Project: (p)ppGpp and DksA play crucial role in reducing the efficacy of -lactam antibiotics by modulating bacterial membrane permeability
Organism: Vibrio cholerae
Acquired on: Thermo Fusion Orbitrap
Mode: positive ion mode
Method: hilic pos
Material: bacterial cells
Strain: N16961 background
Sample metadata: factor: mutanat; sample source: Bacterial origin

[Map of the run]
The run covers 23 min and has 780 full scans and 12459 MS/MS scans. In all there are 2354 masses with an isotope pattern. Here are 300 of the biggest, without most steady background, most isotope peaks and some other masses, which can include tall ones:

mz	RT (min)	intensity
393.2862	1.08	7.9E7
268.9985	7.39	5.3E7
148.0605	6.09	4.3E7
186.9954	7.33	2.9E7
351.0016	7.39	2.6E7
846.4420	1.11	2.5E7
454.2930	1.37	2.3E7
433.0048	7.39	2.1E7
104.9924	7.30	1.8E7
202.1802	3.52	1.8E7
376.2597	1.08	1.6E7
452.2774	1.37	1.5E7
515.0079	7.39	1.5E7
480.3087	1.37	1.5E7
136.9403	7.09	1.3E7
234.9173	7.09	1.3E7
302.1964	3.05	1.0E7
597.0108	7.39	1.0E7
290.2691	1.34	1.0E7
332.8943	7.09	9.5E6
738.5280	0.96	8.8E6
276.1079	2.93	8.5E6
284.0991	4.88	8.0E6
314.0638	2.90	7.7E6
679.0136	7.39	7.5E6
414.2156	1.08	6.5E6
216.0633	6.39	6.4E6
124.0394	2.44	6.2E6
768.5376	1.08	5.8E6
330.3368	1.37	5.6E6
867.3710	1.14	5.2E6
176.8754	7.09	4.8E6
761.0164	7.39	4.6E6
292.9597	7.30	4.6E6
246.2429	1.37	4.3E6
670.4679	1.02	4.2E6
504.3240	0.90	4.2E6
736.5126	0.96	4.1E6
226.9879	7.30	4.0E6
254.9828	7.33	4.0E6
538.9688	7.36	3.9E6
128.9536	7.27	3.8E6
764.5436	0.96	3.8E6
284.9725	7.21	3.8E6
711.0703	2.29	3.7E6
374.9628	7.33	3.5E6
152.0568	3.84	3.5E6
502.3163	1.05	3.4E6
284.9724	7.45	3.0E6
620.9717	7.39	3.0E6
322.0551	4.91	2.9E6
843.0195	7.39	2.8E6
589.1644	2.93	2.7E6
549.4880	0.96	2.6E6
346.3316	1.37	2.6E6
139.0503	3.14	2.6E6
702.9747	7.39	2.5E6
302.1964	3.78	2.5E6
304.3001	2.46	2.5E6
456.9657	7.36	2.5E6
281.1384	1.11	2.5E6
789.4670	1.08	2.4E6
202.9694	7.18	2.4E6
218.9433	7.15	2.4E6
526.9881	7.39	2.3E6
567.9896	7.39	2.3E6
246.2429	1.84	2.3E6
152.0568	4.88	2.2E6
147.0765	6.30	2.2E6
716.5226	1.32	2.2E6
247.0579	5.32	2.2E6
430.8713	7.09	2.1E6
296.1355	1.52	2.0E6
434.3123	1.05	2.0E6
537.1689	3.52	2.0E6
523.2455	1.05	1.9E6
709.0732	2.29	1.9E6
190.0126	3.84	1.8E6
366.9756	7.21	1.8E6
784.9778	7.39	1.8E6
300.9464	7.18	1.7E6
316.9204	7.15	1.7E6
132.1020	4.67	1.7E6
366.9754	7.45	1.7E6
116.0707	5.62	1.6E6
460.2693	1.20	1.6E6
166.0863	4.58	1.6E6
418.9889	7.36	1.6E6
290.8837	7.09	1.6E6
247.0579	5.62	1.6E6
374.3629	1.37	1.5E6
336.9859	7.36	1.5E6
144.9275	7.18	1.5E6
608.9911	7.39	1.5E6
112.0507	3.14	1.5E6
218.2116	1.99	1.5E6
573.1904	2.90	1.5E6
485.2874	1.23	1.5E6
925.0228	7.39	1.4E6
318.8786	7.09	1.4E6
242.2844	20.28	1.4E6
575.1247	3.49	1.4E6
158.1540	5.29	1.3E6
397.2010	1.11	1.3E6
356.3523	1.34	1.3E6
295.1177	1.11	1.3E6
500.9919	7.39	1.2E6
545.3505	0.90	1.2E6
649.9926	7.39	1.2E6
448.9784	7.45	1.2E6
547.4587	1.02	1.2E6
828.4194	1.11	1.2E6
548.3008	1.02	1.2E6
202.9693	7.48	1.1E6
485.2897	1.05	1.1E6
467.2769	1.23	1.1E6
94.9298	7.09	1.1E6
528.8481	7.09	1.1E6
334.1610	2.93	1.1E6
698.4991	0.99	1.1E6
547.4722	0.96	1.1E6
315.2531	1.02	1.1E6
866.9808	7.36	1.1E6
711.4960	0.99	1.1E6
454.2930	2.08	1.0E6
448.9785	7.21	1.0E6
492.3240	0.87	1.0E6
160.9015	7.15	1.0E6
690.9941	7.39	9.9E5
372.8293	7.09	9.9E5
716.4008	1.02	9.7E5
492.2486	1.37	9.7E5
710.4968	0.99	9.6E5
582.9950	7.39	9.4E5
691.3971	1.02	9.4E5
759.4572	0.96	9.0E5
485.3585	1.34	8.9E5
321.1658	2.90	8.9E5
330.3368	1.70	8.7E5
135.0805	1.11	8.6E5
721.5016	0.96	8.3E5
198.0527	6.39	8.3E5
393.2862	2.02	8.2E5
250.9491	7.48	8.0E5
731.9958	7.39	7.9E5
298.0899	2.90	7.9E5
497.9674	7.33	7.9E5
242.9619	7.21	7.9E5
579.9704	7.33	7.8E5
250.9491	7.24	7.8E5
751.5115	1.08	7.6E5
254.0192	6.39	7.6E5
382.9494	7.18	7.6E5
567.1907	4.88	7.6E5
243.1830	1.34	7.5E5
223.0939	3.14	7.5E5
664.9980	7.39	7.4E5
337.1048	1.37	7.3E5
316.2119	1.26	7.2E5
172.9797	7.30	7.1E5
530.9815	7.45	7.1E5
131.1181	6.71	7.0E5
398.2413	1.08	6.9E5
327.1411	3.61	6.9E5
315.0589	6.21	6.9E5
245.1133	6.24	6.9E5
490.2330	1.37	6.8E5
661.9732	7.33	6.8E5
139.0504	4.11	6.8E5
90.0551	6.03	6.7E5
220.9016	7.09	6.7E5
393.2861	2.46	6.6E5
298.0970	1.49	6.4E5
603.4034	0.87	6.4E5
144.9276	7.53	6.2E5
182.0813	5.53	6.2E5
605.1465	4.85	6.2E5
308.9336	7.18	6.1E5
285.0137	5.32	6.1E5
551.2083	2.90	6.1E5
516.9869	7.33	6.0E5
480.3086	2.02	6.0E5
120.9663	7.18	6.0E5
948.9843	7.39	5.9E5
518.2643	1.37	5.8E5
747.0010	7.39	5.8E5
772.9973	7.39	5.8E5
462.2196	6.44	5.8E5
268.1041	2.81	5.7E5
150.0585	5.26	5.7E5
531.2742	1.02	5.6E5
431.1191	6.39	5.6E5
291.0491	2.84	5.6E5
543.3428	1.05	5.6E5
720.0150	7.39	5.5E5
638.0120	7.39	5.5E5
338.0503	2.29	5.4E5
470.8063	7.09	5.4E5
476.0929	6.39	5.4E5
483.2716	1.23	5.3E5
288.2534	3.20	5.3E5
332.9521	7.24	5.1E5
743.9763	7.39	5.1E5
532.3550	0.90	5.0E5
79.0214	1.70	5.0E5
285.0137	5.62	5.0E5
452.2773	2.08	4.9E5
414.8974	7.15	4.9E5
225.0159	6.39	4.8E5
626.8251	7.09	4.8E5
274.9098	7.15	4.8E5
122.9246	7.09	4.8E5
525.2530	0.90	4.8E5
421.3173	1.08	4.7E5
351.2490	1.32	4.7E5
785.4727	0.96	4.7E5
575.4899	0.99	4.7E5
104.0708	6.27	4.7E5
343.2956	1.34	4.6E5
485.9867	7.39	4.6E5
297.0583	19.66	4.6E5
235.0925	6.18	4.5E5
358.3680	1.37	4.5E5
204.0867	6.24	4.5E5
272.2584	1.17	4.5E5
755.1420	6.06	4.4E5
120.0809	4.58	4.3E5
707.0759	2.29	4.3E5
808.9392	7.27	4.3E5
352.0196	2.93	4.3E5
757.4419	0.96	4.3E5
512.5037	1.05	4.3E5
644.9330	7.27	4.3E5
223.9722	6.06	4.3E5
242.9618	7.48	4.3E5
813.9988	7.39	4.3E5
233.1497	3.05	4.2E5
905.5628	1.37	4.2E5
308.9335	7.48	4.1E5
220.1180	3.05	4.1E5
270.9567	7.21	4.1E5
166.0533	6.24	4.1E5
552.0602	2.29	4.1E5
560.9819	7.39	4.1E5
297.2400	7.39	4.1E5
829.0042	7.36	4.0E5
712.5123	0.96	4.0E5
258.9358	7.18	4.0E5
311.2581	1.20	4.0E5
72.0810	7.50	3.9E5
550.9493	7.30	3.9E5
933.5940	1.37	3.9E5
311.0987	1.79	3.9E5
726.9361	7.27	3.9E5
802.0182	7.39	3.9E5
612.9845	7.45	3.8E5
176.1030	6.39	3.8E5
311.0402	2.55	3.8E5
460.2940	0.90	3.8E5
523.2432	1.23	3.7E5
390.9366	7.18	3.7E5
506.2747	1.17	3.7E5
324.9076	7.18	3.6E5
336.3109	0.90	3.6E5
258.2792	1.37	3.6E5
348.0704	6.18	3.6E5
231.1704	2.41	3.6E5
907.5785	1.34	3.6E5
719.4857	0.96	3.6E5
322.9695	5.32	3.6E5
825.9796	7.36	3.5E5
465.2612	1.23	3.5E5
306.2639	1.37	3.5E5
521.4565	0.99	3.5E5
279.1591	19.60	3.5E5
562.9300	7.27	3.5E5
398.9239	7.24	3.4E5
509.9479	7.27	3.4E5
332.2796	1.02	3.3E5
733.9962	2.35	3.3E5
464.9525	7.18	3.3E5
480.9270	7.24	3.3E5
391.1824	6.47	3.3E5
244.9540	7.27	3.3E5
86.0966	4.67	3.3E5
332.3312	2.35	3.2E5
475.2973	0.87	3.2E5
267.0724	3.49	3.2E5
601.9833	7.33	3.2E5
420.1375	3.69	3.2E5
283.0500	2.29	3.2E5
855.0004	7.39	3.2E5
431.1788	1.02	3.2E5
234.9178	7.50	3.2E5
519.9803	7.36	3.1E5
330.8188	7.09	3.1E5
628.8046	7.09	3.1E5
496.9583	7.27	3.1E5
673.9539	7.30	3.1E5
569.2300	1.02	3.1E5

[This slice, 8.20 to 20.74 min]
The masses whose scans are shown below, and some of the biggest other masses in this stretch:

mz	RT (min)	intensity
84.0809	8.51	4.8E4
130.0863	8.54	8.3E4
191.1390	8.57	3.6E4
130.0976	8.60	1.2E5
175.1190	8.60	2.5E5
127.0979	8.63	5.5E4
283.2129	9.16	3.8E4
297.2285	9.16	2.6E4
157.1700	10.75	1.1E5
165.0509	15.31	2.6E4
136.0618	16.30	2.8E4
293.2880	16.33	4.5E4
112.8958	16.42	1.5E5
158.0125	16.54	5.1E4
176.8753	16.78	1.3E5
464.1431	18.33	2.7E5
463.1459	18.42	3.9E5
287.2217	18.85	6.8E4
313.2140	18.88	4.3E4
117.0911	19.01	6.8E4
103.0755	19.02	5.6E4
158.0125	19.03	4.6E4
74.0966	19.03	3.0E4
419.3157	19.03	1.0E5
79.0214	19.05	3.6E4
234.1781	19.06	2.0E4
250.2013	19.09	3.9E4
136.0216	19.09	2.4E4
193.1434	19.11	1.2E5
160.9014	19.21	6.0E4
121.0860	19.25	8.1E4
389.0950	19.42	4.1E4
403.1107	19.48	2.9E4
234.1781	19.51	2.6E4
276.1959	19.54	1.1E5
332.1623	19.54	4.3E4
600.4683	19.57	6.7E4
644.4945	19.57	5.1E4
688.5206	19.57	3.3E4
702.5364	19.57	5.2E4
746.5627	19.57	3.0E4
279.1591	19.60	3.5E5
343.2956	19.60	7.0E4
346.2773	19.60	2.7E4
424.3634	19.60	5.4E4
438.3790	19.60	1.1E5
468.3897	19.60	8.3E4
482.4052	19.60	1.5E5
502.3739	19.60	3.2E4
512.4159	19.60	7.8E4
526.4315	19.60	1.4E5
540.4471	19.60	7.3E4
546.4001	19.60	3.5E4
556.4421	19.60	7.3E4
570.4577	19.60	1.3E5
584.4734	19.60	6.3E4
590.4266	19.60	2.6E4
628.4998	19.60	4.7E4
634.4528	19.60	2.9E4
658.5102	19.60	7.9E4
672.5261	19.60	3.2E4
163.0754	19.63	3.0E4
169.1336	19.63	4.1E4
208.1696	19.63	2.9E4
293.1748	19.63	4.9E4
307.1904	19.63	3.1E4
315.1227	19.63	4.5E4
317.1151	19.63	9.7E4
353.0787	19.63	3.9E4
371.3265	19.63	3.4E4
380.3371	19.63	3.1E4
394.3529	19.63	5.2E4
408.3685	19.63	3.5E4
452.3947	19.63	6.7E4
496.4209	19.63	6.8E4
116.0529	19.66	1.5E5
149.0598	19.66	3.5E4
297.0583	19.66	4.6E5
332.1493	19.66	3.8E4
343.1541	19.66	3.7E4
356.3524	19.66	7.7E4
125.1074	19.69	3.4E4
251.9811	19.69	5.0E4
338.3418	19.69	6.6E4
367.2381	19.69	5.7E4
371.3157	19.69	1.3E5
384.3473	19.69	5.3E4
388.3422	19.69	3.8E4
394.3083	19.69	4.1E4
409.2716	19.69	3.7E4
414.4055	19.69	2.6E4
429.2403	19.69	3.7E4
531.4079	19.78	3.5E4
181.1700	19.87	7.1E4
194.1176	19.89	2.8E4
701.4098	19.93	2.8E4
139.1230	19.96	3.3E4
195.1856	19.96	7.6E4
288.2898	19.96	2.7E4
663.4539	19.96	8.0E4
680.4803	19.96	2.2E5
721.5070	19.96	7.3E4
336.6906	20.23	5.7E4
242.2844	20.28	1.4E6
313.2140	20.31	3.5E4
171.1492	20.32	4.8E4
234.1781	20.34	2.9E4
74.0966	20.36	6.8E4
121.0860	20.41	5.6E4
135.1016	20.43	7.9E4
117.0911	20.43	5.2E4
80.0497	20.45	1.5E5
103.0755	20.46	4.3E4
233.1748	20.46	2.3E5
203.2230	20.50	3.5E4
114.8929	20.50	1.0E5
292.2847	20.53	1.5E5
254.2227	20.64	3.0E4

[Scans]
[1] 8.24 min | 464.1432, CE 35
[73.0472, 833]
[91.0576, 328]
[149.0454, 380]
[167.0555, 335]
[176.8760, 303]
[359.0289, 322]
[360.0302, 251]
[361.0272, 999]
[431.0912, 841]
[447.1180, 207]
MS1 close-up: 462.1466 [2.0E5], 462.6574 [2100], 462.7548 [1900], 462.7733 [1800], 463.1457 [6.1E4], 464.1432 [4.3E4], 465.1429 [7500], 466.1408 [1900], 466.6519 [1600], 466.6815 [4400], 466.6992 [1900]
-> Precursor loses NH3 to 447.1180.

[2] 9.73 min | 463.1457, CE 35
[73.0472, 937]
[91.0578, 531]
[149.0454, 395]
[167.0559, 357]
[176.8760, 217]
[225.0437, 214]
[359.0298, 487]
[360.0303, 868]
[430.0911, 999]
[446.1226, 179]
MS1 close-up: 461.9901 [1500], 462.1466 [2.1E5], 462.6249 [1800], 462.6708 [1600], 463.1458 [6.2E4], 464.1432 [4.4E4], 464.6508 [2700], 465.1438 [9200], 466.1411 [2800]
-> Reads as siloxane background ion. Estimated probability 0.95.

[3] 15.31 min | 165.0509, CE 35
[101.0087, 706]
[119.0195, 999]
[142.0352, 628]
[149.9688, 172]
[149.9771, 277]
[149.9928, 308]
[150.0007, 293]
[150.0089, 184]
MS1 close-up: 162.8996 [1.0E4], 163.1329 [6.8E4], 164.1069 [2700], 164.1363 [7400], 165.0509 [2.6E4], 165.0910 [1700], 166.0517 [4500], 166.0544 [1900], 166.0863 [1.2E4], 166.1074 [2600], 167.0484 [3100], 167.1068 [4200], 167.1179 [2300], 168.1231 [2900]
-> Probably not a sample metabolite as such: magnesium adduct ion, MgC6H9N2O2+. Estimated probability 0.65.

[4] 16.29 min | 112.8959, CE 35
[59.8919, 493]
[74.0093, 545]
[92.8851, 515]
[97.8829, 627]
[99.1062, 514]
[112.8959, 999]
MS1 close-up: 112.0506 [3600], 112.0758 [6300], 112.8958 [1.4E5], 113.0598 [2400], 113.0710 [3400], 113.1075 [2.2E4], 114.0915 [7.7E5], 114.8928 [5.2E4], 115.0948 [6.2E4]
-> Reads as inorganic or metal-containing ion. Estimated probability 0.65.

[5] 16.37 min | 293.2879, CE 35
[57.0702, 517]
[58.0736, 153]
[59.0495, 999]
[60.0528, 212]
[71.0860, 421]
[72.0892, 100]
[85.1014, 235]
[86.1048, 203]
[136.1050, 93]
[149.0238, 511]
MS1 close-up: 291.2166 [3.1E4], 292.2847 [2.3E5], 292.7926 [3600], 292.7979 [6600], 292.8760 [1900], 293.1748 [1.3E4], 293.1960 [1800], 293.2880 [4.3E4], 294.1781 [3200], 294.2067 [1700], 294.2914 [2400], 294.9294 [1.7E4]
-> Ion C16H38NO3+, likely [M+NH4]+ of C16H34O3; structure open. What was isolated is the M+1 isotope of that ion. Estimated probability 0.89.

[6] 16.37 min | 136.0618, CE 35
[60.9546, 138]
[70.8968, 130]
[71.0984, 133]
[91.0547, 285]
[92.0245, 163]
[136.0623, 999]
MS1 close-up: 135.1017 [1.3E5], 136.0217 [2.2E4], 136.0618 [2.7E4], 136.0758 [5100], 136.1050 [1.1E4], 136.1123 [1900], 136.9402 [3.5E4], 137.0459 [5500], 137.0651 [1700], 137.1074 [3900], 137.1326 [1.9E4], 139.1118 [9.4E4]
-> Tentative composition C5H6N5+. The spectrum may be mixed.

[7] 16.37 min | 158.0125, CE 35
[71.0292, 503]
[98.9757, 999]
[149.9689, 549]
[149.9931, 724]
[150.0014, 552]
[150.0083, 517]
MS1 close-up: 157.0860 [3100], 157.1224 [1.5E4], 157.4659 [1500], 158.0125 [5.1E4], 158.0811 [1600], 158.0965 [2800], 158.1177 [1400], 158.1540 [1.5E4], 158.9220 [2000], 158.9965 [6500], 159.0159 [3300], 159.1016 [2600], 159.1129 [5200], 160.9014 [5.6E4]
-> Reads as inorganic or metal-containing ion. A better scan would help confirm this. Estimated probability 0.78.

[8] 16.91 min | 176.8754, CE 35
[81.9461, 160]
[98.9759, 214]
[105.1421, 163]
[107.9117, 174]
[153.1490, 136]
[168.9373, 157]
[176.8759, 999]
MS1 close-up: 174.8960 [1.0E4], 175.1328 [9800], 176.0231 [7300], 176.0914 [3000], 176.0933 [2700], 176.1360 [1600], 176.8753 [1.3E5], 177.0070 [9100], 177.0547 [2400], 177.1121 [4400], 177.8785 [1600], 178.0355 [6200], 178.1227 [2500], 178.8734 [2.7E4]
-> Reads as inorganic or metal-containing ion. Estimated probability 0.65.

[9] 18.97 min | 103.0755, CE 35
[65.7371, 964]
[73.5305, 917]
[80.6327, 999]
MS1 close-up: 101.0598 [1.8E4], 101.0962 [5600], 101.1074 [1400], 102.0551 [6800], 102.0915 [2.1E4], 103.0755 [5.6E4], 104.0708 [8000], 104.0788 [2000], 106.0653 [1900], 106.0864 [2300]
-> Tentative composition C5H11O2+. A better scan would help confirm this. Some main peaks are unassigned, so the spectrum may be mixed.

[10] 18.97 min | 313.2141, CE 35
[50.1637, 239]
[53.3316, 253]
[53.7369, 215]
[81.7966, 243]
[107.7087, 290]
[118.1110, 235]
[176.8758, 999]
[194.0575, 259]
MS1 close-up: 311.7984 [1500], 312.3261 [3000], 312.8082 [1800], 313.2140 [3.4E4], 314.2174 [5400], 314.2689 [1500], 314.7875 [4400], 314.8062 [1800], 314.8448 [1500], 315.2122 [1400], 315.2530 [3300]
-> Ion formula C16H34KO3+; adduct and structure open. Another ion of the same compound would help confirm this. Some main peaks are unassigned, so the spectrum may be mixed.

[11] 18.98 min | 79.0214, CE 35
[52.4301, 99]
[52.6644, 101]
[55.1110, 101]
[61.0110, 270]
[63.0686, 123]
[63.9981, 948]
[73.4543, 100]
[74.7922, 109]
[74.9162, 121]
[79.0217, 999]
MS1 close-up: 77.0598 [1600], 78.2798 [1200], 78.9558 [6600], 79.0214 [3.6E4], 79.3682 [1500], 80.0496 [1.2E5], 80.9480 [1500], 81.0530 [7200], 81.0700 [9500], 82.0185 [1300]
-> Tentatively Dimethyl sulfoxide, C[S+](C)[O-] or a related isomer (C2H6OS, [M+H]+). Estimated probability 0.64.
Peaks:
  61.0110 C2H5S+ (H2O lost)
  79.0217 C2H7OS+ precursor
Candidates for C2H6OS [M+H]+, with the chance of each:
  Dimethyl sulfoxide, C[S+](C)[O-], p=0.49
  2-Mercaptoethanol, OCCS, p=0.10
  not listed, p=0.41

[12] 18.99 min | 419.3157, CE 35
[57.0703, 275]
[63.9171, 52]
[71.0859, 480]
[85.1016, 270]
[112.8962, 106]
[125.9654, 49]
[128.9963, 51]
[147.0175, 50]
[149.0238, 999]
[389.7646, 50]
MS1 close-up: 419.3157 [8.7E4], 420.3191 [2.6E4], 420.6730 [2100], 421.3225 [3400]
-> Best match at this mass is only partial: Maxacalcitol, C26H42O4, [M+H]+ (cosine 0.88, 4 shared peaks). Ranked ion formulas (unconfirmed): C26H43O4+, score 0.87. Top candidate: [M+H]+ of C26H42O4. If C26H43O4+: assigned ions: 149.0238 C8H5O3+, 85.1016 C6H13+, 71.0859 C5H11+, 57.0703 C4H9+.

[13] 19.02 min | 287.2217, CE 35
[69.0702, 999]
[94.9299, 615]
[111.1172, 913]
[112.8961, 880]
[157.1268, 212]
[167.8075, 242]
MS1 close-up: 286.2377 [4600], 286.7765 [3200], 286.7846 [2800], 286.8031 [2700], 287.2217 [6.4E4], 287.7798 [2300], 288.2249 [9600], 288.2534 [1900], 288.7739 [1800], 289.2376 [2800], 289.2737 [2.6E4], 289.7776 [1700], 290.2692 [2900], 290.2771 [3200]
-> [M+H]+ of C16H30O4, probably 2,2,4-Trimethyl-1,3-pentadienol diisobutyrate, CC(C)C(=O)OCC(C)(C)C(OC(=O)C(C)C)C(C)C. Some main peaks are unassigned, so the spectrum may be mixed.

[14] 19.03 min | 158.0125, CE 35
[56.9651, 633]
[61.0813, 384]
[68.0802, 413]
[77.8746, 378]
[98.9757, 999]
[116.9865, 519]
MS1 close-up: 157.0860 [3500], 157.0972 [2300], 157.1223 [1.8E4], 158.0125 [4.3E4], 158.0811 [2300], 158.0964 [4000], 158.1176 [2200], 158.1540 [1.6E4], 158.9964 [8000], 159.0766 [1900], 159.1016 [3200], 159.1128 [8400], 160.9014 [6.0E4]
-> Probably not a sample metabolite as such: calcium adduct ion, CaC4H8NO3+. Estimated probability 0.87.

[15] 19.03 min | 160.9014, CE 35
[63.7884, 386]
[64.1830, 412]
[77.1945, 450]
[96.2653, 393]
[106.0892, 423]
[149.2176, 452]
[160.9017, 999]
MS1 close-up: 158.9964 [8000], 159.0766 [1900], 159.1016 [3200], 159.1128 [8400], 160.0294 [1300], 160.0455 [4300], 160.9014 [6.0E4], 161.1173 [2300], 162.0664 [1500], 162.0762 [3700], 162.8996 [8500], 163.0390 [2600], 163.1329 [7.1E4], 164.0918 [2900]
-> Reads as inorganic or metal-containing ion. A better scan would help confirm this. Estimated probability 0.78.

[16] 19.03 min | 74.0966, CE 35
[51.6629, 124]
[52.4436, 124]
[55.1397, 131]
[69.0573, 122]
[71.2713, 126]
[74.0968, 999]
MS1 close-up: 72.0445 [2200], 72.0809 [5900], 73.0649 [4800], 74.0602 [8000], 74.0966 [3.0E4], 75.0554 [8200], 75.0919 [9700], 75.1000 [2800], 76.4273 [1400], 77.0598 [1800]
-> Ion formula C4H12N+; adduct and structure open. A better scan would help confirm this.

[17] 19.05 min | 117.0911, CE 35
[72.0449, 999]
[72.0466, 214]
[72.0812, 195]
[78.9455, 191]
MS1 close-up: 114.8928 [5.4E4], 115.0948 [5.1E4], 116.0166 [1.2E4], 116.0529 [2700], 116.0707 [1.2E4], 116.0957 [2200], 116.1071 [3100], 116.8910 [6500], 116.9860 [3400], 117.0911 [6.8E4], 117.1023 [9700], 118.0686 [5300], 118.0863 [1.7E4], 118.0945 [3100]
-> Ion formula C6H13O2+; adduct and structure open. Possibly formed in the source. Some main peaks are unassigned, so the spectrum may be mixed.

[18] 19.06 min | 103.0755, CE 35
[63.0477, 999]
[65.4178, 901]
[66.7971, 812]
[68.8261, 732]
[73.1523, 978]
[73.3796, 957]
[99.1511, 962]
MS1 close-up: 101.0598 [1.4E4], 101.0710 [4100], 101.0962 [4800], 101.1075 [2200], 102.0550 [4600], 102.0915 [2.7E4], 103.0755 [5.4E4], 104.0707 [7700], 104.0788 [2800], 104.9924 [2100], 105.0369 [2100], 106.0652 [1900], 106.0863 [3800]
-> Ion formula C5H11O2+; adduct and structure open. A better scan would help confirm this. Some main peaks are unassigned, so the spectrum may be mixed.

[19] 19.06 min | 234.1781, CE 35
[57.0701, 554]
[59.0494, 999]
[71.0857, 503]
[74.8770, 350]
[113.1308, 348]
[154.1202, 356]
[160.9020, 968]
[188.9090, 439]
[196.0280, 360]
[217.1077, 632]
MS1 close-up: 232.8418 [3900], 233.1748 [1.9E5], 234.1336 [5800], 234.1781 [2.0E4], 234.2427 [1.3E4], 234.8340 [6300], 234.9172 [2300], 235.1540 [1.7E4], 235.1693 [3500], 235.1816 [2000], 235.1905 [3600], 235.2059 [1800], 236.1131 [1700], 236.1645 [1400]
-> Ion formula C12H25O4+; adduct and structure open. What was isolated is the M+1 isotope of that ion. The spectrum may be mixed.

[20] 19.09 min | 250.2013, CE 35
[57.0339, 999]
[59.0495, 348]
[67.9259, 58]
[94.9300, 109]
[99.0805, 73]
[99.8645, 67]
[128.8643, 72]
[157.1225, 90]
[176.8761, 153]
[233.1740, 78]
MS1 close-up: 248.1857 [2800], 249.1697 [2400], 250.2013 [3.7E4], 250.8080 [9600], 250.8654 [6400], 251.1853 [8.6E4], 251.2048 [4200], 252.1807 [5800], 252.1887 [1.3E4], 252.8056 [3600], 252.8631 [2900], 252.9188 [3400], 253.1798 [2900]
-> Tentative composition C12H28NO4+. Estimated probability 0.67.
Peaks:
  57.0339 C3H5O+
  59.0495 C3H7O+ (C9H21NO3 lost)
  99.0805 C6H11O+
  157.1225 C9H17O2+
Candidates for C12H24O4 [M+NH4]+, with the chance of each:
  C=CCOCC(C)OCC(C)OCC(C)O, p=0.31
  2-[2-(2-prop-2-enoxypropoxy)propoxy]propan-1-ol, C=CCOC(C)COC(C)COC(C)CO, p=0.05
  not listed, p=0.64

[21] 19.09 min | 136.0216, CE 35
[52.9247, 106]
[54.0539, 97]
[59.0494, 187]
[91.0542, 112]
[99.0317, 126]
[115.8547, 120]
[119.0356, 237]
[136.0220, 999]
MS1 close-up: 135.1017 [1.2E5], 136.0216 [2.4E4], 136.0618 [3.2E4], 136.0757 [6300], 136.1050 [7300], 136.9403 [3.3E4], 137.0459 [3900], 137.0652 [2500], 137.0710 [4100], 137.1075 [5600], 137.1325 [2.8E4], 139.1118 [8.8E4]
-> Ion formula C7H6NS+; adduct and structure open. A better scan would help confirm this. The spectrum may be mixed.

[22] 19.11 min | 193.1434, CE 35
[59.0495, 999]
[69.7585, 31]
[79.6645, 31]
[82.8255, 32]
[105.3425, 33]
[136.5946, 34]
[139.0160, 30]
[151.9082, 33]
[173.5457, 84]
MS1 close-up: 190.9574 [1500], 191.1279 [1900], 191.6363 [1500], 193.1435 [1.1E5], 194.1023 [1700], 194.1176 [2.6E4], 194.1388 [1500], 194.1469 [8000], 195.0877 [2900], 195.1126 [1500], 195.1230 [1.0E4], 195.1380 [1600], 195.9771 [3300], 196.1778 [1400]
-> Ion C9H21O4+, likely [M+H]+ of C9H20O4; structure open. Estimated probability 0.71.
Peaks:
  59.0495 C3H7O+ (C6H14O3 lost)

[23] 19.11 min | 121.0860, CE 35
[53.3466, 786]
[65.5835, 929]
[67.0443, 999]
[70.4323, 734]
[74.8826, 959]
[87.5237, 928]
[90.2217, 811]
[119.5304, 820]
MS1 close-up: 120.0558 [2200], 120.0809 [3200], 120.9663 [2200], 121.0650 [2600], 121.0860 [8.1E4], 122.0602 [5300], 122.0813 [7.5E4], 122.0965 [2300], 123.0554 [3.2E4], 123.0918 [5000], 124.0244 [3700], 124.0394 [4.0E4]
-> Tentative composition C5H13O3+. A better scan would help confirm this. Some main peaks are unassigned, so the spectrum may be mixed.

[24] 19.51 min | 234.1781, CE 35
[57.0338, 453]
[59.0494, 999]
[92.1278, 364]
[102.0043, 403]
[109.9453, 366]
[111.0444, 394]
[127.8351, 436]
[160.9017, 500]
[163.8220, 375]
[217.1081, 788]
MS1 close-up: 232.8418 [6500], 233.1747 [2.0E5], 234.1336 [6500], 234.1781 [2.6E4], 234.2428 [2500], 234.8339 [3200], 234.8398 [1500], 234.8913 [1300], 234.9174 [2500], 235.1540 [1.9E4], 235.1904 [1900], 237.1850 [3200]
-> Tentative composition C12H25O4+. What was isolated is the M+1 isotope of that ion.

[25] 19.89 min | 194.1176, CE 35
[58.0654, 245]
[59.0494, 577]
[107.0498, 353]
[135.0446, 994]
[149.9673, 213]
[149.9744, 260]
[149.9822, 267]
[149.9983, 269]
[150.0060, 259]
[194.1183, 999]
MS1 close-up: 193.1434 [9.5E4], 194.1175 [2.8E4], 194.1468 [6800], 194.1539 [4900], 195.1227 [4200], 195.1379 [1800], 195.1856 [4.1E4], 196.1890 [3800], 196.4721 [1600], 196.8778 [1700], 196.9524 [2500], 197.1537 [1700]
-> Ion formula C11H16NO2+; adduct and structure open.

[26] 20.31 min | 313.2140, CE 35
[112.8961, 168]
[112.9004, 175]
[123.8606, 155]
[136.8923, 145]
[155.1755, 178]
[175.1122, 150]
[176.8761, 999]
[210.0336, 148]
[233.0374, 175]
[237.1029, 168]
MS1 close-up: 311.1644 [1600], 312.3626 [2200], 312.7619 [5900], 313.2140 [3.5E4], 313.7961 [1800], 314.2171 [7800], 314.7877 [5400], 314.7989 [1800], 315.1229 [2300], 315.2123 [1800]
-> Ion formula C16H34KO3+; adduct and structure open. Another ion of the same compound would help confirm this. Some main peaks are unassigned, so the spectrum may be mixed.

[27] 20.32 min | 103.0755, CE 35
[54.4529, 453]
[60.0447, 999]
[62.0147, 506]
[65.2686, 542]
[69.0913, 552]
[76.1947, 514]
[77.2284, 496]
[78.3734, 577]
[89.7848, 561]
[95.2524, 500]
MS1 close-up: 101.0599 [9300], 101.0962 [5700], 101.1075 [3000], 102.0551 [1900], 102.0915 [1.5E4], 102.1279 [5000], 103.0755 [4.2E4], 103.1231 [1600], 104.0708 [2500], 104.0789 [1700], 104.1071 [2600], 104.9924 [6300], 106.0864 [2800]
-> Ion C5H11O2+, likely [M+H]+ of C5H10O2; structure open. Some main peaks are unassigned, so the spectrum may be mixed.

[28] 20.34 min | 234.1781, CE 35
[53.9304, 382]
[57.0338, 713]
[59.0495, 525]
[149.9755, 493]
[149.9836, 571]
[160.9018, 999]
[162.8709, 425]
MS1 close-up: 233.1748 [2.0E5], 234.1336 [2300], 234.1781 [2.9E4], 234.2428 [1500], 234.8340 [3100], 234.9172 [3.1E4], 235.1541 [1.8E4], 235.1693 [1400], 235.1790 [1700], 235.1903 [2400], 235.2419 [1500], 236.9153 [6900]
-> Ion formula C12H25O4+; adduct and structure open. What was isolated is the M+1 isotope of that ion. The spectrum may be mixed.

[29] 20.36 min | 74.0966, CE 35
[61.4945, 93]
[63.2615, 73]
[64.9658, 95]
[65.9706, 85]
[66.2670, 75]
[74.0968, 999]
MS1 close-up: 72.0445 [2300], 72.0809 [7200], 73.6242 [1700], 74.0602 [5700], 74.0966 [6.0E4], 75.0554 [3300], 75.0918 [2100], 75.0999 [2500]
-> Tentative composition C4H12N+. A better scan would help confirm this.

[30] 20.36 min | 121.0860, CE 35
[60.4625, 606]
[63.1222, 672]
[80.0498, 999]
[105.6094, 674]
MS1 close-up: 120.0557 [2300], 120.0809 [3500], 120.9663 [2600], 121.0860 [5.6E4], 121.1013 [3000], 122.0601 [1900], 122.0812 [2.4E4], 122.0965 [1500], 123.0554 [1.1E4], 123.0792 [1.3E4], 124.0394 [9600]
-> Tentative composition C5H13O3+. A better scan would help confirm this. Some main peaks are unassigned, so the spectrum may be mixed.

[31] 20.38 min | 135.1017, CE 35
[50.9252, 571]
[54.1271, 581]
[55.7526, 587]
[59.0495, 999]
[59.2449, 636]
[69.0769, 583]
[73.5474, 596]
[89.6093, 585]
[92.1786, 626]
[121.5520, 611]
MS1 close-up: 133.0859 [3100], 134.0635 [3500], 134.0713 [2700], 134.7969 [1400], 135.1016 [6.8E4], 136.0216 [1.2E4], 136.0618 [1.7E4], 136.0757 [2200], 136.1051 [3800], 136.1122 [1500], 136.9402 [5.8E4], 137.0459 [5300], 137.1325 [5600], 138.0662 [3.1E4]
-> Ion C6H15O3+, likely [M+H]+ of C6H14O3; structure open. Some main peaks are unassigned, so the spectrum may be mixed.

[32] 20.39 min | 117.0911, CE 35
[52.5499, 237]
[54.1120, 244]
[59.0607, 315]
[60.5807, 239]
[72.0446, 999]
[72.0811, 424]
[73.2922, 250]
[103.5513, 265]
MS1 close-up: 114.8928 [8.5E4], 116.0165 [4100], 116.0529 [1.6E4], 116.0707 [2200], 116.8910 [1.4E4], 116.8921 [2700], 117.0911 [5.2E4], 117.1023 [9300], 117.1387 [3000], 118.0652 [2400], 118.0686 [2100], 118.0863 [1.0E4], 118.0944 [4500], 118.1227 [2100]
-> Ion C6H13O2+, likely [M+H]+ of C6H12O2; structure open. Some main peaks are unassigned, so the spectrum may be mixed.

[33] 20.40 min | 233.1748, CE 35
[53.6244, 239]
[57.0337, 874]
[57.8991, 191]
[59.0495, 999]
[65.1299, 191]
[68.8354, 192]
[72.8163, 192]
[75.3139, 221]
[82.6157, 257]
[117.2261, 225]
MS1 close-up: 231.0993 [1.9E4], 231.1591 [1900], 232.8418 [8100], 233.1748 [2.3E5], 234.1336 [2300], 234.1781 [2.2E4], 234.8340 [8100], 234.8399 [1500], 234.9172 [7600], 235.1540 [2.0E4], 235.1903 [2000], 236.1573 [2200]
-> Ion formula C12H25O4+; adduct and structure open. Estimated probability 0.98.
Peaks:
  57.0337 C3H5O+ (C9H20O3 lost)
  59.0495 C3H7O+ (C9H18O3 lost)
Candidates for C12H26O5 [M+H-H2O]+, with the chance of each:
  Tetrapropylene glycol, CC(O)COC(C)COC(C)COC(C)CO, p=0.16
  not listed, p=0.84

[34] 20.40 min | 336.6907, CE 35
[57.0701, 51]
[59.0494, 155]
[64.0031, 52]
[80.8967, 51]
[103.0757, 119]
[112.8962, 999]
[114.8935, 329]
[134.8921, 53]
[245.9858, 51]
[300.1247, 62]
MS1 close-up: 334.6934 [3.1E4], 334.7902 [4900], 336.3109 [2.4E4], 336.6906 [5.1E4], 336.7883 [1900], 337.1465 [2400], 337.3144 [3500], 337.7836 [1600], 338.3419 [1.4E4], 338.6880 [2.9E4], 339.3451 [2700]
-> Reads as inorganic or metal-containing ion. Estimated probability 0.80.

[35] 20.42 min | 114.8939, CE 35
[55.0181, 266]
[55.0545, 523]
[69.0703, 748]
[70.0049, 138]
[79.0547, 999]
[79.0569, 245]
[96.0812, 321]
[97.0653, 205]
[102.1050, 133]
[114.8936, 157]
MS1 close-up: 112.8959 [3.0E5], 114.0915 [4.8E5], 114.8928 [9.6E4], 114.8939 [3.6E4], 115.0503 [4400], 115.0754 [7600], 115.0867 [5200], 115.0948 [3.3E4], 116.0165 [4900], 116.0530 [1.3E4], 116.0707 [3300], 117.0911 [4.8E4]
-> Unassigned.

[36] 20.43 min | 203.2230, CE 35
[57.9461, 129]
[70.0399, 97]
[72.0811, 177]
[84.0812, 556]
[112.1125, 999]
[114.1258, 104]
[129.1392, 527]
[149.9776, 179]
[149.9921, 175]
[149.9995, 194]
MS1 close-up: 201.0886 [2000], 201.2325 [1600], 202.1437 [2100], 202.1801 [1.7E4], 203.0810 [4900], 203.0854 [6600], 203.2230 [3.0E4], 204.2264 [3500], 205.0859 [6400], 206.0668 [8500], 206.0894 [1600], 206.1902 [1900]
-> Ion formula C10H27N4+; adduct and structure open. A better scan would help confirm this. Some main peaks are unassigned, so the spectrum may be mixed.

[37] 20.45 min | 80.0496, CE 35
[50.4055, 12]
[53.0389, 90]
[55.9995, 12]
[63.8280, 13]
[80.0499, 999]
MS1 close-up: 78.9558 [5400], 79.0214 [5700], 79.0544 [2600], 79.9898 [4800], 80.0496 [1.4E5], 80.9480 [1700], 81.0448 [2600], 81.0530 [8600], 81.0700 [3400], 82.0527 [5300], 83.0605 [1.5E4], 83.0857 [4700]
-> Ion formula C5H6N+; adduct and structure open. A better scan would help confirm this. Estimated probability 0.97.
Peaks:
  53.0389 C4H5+ (HCN lost)
  80.0499 C5H6N+ precursor

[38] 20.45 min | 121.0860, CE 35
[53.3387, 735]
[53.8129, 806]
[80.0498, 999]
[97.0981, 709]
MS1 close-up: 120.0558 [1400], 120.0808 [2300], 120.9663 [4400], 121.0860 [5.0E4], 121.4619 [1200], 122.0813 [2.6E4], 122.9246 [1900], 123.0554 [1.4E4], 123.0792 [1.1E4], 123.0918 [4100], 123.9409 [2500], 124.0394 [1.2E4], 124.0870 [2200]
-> Tentative composition C5H13O3+. A better scan would help confirm this. Some main peaks are unassigned, so the spectrum may be mixed.

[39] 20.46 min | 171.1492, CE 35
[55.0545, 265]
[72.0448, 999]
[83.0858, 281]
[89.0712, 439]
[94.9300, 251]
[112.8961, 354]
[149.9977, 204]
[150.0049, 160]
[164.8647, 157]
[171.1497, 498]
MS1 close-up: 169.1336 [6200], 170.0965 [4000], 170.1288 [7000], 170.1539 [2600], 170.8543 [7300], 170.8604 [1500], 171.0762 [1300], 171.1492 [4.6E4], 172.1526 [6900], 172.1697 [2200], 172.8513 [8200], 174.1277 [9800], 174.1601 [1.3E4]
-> Tentatively 3-Cyclohexyl-1,1-dimethylurea, CN(C)C(=O)NC1CCCCC1 (C9H18N2O, [M+H]+). Estimated probability 0.59.
Peaks:
  55.0545 C4H7+ (C5H12N2O lost)
  72.0448 C3H6NO+ (C6H13N lost)
  83.0858 C6H11+ (C3H8N2O lost)
  89.0712 C3H9N2O+ (C6H10 lost)
  171.1497 C9H19N2O+ precursor
Candidates for C9H18N2O [M+H]+, with the chance of each:
  3-Cyclohexyl-1,1-dimethylurea, CN(C)C(=O)NC1CCCCC1, p=0.59
  N,N,4,4,6-pentamethyl-5,6-dihydro-1,3-oxazin-2-amine, CC1CC(C)(C)N=C(N(C)C)O1, p=0.05
  not listed, p=0.36

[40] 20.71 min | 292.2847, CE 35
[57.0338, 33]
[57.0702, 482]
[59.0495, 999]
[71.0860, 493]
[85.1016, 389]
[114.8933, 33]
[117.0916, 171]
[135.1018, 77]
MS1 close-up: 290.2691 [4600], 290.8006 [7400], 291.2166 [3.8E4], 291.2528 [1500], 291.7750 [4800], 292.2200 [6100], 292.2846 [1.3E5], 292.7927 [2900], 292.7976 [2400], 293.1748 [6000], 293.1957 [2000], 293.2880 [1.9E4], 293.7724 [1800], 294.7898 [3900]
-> Ion C16H38NO3+, likely [M+NH4]+ of C16H34O3; structure open. Estimated probability 0.95.
Peaks:
  57.0702 C4H9+
  59.0495 C3H7O+
  71.0860 C5H11+
  85.1016 C6H13+
  117.0916 C6H13O2+
  135.1018 C6H15O3+ (C10H23N lost)

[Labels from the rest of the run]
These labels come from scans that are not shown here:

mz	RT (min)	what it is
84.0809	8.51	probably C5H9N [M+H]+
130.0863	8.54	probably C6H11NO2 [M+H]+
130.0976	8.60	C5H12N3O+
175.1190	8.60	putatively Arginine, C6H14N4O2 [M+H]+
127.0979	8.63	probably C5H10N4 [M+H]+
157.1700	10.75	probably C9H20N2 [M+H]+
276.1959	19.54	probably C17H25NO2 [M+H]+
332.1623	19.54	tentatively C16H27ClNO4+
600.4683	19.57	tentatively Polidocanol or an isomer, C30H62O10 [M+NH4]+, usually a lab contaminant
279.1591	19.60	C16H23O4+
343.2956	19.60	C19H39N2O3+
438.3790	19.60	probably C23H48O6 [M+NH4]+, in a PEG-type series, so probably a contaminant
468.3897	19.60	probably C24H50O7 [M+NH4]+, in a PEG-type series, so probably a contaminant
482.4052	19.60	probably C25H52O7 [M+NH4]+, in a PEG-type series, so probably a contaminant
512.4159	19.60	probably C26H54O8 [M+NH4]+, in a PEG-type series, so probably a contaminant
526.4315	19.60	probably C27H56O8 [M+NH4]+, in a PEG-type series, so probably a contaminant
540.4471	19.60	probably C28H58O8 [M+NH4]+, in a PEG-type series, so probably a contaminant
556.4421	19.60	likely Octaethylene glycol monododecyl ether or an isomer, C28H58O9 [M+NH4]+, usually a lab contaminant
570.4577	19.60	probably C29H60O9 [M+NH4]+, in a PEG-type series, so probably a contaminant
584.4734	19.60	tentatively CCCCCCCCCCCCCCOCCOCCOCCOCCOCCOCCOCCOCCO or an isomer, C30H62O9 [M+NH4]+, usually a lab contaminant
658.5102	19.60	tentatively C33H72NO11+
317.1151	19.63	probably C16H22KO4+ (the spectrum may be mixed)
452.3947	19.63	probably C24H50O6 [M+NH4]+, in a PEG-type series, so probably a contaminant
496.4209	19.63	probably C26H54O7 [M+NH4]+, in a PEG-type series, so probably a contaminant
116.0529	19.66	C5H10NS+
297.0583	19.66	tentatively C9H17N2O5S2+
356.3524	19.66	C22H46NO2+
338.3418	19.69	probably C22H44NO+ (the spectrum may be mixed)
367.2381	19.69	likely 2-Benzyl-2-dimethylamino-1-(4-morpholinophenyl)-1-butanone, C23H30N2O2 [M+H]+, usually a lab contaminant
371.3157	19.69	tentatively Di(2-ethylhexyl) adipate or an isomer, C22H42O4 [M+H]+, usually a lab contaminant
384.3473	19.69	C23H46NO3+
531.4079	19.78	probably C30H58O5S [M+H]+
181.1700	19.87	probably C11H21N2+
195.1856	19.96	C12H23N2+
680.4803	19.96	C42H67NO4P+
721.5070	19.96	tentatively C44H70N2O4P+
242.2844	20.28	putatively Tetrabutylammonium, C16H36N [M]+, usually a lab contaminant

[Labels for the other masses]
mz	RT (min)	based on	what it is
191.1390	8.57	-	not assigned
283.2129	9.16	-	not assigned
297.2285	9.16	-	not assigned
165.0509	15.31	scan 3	probably a magnesium adduct ion
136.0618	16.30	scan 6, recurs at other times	tentatively C5H6N5+ (the spectrum may be mixed) (perhaps background, or a peak's tail)
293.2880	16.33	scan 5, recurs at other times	perhaps an isotope peak of C16H38NO3+ (perhaps background, or a peak's tail)
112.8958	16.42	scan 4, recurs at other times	probably an inorganic or metal-containing ion (perhaps background, or a peak's tail)
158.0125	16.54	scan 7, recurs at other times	probably an inorganic or metal-containing ion (perhaps background, or a peak's tail)
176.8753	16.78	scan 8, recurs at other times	probably an inorganic or metal-containing ion (perhaps background, or a peak's tail)
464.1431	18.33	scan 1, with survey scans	probably an isotope peak of 462.1469
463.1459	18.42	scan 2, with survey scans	probably an isotope peak of 462.1469
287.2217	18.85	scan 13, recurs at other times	likely 2,2,4-Trimethyl-1,3-pentadienol diisobutyrate, C16H30O4 [M+H]+ (the spectrum may be mixed), usually a lab contaminant (perhaps background, or a peak's tail)
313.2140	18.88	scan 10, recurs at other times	probably C16H34KO3+ (the spectrum may be mixed) (perhaps background, or a peak's tail)
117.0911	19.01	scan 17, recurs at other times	probably C6H13O2+ (the spectrum may be mixed) (perhaps background, or a peak's tail)
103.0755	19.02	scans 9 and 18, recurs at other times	tentatively C5H11O2+ (the spectrum may be mixed) (perhaps background, or a peak's tail)
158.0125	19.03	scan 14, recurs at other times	probably a calcium adduct ion (perhaps background, or a peak's tail)
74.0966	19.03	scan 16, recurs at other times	probably C4H12N+ (perhaps background, or a peak's tail)
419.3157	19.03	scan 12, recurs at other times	not assigned (perhaps background, or a peak's tail)
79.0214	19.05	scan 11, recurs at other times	tentatively Dimethyl sulfoxide or an isomer, C2H6OS [M+H]+, usually a lab contaminant (perhaps background, or a peak's tail)
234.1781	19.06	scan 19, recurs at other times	perhaps an isotope peak of C12H25O4+ (perhaps background, or a peak's tail)
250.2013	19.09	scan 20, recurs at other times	tentatively C12H28NO4+ (perhaps background, or a peak's tail)
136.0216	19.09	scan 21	probably C7H6NS+ (the spectrum may be mixed)
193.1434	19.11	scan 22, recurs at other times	probably C9H20O4 [M+H]+ (perhaps background, or a peak's tail)
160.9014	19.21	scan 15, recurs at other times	probably an inorganic or metal-containing ion (perhaps background, or a peak's tail)
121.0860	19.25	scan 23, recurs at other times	tentatively C5H13O3+ (the spectrum may be mixed) (perhaps background, or a peak's tail)
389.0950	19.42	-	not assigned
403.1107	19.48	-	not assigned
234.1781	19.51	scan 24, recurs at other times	perhaps an isotope peak of C12H25O4+ (perhaps background, or a peak's tail)
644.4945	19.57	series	likely a PEG-type polymer or detergent, in a series with steps of C2H4O
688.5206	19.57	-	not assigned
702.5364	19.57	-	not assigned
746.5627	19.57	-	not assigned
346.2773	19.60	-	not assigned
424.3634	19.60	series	likely a PEG-type polymer or detergent, in a series with steps of C2H4O
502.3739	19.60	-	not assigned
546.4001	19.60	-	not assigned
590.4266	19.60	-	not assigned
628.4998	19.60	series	likely a PEG-type polymer or detergent, in a series with steps of C2H4O
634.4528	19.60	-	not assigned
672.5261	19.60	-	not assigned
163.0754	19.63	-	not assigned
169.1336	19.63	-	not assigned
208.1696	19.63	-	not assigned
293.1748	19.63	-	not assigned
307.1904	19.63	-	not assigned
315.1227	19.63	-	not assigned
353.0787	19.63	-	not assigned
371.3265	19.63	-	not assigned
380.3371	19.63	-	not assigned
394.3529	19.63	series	likely a PEG-type polymer or detergent, in a series with steps of C2H4O
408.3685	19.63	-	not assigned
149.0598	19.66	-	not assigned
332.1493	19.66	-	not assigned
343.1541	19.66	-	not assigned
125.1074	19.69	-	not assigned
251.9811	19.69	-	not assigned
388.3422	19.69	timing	probably [M+NH4]+ of the molecule that gives 371.3157 (tentatively Di(2-ethylhexyl) adipate or an isomer), usually a lab contaminant
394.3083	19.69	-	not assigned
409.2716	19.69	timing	probably [M+K]+ of the molecule that gives 371.3157 (tentatively Di(2-ethylhexyl) adipate or an isomer), usually a lab contaminant
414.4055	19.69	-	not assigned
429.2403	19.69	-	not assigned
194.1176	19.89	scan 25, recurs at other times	probably C11H16NO2+ (perhaps background, or a peak's tail)
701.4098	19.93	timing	probably [M+K]+ of the molecule that gives 680.4803 (C42H63O4P)
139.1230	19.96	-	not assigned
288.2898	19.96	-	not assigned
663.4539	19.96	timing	probably [M+H]+ of the molecule that gives 680.4803 (C42H63O4P)
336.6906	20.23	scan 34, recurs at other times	probably an inorganic or metal-containing ion (perhaps background, or a peak's tail)
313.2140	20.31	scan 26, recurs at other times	probably C16H34KO3+ (the spectrum may be mixed) (perhaps background, or a peak's tail)
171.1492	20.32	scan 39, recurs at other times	tentatively 3-Cyclohexyl-1,1-dimethylurea, C9H18N2O [M+H]+ (perhaps background, or a peak's tail)
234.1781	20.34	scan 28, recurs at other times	perhaps an isotope peak of C12H25O4+ (perhaps background, or a peak's tail)
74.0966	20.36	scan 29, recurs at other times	tentatively C4H12N+ (perhaps background, or a peak's tail)
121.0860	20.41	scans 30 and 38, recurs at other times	tentatively C5H13O3+ (the spectrum may be mixed) (perhaps background, or a peak's tail)
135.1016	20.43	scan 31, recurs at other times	probably C6H14O3 [M+H]+ (the spectrum may be mixed) (perhaps background, or a peak's tail)
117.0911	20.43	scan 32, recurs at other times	probably C6H12O2 [M+H]+ (the spectrum may be mixed) (perhaps background, or a peak's tail)
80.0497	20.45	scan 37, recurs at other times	probably C5H6N+ (perhaps background, or a peak's tail)
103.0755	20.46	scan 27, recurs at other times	probably C5H10O2 [M+H]+ (the spectrum may be mixed) (perhaps background, or a peak's tail)
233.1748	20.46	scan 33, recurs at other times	C12H25O4+ (perhaps background, or a peak's tail)
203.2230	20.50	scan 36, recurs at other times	probably C10H27N4+ (the spectrum may be mixed) (perhaps background, or a peak's tail)
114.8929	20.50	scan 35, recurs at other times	not assigned (perhaps background, or a peak's tail)
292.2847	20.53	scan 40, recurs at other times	probably C16H34O3 [M+NH4]+ (perhaps background, or a peak's tail)
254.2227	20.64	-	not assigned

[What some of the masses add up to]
- At 19.69 min, 3 masses probably come from one molecule, tentatively Di(2-ethylhexyl) adipate or an isomer (C22H42O4), usually a lab contaminant: 371.3157 [M+H]+, 388.3422 [M+NH4]+ and 409.2716 [M+K]+.
- At 19.96 min, 3 masses probably come from one molecule, C42H63O4P: 680.4803 [M+NH4]+, 663.4539 [M+H]+ and 701.4098 [M+K]+.